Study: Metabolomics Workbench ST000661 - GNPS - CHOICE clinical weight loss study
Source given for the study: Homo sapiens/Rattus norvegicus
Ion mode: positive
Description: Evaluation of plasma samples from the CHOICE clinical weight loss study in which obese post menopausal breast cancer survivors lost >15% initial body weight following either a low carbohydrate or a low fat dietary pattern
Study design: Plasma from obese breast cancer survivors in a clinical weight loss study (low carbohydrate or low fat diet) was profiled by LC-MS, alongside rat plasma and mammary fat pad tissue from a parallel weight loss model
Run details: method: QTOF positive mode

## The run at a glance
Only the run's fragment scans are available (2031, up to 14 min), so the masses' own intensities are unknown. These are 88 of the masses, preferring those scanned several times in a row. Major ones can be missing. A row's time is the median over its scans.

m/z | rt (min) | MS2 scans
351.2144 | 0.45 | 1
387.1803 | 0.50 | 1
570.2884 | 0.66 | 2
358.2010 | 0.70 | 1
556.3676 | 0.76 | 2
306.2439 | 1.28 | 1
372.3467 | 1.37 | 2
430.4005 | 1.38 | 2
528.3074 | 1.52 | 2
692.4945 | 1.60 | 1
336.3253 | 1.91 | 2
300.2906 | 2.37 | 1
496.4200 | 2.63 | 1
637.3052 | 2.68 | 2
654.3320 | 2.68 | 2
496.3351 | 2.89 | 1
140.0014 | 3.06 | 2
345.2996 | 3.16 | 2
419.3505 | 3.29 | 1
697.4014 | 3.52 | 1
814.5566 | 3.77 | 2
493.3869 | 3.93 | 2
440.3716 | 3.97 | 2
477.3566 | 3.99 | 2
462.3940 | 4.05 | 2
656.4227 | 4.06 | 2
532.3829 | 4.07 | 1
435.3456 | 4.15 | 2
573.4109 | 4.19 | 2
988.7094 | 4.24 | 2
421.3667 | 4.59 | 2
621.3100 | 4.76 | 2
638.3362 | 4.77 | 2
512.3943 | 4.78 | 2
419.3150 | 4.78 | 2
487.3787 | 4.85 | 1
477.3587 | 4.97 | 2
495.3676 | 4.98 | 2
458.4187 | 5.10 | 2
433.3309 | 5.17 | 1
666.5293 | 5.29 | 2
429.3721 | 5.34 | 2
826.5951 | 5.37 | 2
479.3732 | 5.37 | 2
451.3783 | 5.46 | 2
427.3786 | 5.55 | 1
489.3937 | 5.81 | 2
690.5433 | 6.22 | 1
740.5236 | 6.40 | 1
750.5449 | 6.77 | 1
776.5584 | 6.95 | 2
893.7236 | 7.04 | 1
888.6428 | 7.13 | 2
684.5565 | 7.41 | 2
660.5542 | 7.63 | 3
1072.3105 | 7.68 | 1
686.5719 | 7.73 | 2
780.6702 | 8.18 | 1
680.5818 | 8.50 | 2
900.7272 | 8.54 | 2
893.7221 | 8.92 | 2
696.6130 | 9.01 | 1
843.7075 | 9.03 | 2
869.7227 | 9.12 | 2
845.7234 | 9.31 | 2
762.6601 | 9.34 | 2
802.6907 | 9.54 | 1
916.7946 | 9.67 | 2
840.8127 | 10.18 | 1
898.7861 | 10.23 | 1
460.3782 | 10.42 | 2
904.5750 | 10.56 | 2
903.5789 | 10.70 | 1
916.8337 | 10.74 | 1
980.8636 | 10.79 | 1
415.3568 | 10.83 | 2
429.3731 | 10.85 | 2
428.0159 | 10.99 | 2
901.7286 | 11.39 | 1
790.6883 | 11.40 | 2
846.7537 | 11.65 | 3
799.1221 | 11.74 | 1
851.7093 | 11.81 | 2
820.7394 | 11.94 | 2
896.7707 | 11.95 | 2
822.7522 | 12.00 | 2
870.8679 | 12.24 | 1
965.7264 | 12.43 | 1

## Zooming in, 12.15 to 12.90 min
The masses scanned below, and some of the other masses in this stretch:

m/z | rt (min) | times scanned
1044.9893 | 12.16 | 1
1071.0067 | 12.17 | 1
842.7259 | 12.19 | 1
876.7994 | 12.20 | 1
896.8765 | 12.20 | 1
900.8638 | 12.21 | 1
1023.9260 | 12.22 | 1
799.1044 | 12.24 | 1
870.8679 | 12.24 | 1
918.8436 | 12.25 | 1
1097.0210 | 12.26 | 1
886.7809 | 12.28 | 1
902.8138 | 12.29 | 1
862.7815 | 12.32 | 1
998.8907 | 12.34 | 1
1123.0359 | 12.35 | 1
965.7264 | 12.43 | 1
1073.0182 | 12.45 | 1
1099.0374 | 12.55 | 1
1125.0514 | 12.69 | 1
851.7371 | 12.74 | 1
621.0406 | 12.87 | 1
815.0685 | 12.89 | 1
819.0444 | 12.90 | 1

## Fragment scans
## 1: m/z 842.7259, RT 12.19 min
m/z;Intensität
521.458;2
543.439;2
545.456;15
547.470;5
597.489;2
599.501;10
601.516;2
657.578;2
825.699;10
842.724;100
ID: Level 3: TG 50:5 | C53H92O6 | [M+NH4]+. Sum composition; the individual chains are not resolved.
Peak assignments: 521.458 C33H61O4+; 543.439 C35H59O4+; 545.456 C35H61O4+; 547.470 C35H63O4+; 597.489 C39H65O4+; 599.501 C39H67O4+; 825.699 C53H93O6+ (NH3 lost); 842.724 C53H96NO6+ (precursor)

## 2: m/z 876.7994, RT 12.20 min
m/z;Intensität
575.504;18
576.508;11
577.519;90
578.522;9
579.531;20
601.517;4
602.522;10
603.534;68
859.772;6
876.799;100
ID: Level 3: TG 52:2 | C55H102O6 | [M+NH4]+.
Peak assignments: 575.504 C37H67O4+; 577.519 C37H69O4+; 603.534 C39H71O4+; 859.772 C55H103O6+ (NH3 lost); 876.799 C55H106NO6+ (precursor)

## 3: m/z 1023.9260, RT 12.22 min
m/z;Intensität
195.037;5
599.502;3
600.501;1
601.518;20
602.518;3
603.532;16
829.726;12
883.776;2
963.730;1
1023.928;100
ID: Best ion formula, uncertain: C65H124NaO6+.
Peak assignments: 599.502 C37H68NaO4+; 883.776 C55H104NaO6+ (C10H20 lost); 1023.928 C65H124NaO6+ (precursor)

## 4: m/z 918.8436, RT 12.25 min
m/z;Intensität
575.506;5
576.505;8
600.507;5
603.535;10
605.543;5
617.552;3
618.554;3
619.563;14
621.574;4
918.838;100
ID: Lipid: TG 55:2 (C58H108O6, [M+NH4]+). Only the total of carbons and double bonds is known.
Peak assignments: 575.506 C37H67O4+; 603.535 C39H71O4+; 617.552 C40H73O4+

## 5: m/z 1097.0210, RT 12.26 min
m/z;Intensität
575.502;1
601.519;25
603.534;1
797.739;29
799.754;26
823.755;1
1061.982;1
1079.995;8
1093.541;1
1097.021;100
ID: Likely formula C71H130O6 ([M+NH4]+, ion C71H134NO6+).
Peak assignments: 797.739 C53H97O4+; 799.754 C53H99O4+; 823.755 C55H99O4+; 1079.995 C71H131O6+ (NH3 lost); 1097.021 C71H134NO6+ (precursor)

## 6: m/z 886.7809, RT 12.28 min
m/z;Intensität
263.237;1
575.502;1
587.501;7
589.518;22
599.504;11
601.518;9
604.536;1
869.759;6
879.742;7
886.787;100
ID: [M+NH4]+ of TG 53:4, C56H100O6 (rule-based lipid annotation). Sum composition; the individual chains are not resolved.
Peak assignments: 263.237 C18H31O+; 575.502 C37H67O4+; 587.501 C38H67O4+; 589.518 C38H69O4+; 599.504 C39H67O4+; 601.518 C39H69O4+; 869.759 C56H101O6+ (NH3 lost); 886.787 C56H104NO6+ (precursor)

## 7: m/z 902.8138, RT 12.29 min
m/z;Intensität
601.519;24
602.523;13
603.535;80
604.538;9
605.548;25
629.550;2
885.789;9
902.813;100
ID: triacylglycerol; TG 54:3; C57H104O6; [M+NH4]+. Sum composition; the individual chains are not resolved.
Peak assignments: 601.519 C39H69O4+; 603.535 C39H71O4+; 605.548 C39H73O4+; 885.789 C57H105O6+ (NH3 lost); 902.813 C57H108NO6+ (precursor)

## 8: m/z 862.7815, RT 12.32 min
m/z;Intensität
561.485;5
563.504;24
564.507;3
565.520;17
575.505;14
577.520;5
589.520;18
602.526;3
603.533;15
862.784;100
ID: Level 3: TG 51:2 | C54H100O6 | [M+NH4]+. Sum composition; the individual chains are not resolved.
Peak assignments: 563.504 C36H67O4+; 565.520 C36H69O4+; 575.505 C37H67O4+; 577.520 C37H69O4+; 589.520 C38H69O4+; 602.526 C39H70O4+•; 603.533 C39H71O4+; 862.784 C54H104NO6+ (precursor)

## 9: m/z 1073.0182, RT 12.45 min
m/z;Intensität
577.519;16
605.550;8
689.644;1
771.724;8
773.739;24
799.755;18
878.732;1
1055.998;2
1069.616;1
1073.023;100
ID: Best ion formula, uncertain: C69H134NO6+.
Peak assignments: 605.550 C39H73O4+; 771.724 C51H95O4+; 773.739 C51H97O4+; 799.755 C53H99O4+; 1055.998 C69H131O6+ (NH3 lost); 1073.023 C69H134NO6+ (precursor)

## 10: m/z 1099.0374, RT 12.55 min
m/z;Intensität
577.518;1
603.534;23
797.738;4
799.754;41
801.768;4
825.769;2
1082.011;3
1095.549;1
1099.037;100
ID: Likely formula C71H132O6 ([M+NH4]+, ion C71H136NO6+). Likely class: Glycerolipids.
Peak assignments: 797.738 C53H97O4+; 799.754 C53H99O4+; 801.768 C53H101O4+; 825.769 C55H101O4+; 1082.011 C71H133O6+ (NH3 lost); 1099.037 C71H136NO6+ (precursor)

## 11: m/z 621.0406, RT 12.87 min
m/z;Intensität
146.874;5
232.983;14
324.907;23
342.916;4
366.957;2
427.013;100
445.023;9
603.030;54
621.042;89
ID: Precursor ion composition C17H21BrF3N6O11+; no structure assigned.
Peak assignments: 603.030 C17H19BrF3N6O10+ (H2O lost); 621.042 C17H21BrF3N6O11+ (precursor)

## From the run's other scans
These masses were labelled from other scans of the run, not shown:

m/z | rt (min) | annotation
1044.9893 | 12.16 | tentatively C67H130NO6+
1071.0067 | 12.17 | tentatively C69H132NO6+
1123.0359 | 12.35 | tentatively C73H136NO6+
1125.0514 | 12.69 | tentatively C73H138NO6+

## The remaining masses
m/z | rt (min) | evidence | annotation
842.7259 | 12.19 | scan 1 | TG 50:5, C53H92O6 [M+NH4]+
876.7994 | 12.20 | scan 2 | TG 52:2, C55H102O6 [M+NH4]+
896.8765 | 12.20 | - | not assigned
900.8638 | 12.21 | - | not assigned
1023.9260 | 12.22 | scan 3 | tentatively C65H124NaO6+
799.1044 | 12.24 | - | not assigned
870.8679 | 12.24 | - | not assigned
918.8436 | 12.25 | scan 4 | TG 55:2, C58H108O6 [M+NH4]+
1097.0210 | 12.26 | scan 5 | probably C71H130O6 [M+NH4]+
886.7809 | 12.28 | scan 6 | TG 53:4, C56H100O6 [M+NH4]+
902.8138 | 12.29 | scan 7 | TG 54:3, C57H104O6 [M+NH4]+
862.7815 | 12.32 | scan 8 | TG 51:2, C54H100O6 [M+NH4]+
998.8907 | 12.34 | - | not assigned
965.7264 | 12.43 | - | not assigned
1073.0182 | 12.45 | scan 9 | tentatively C69H134NO6+
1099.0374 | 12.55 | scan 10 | probably C71H132O6 [M+NH4]+
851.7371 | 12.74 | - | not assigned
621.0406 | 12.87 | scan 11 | C17H21BrF3N6O11+
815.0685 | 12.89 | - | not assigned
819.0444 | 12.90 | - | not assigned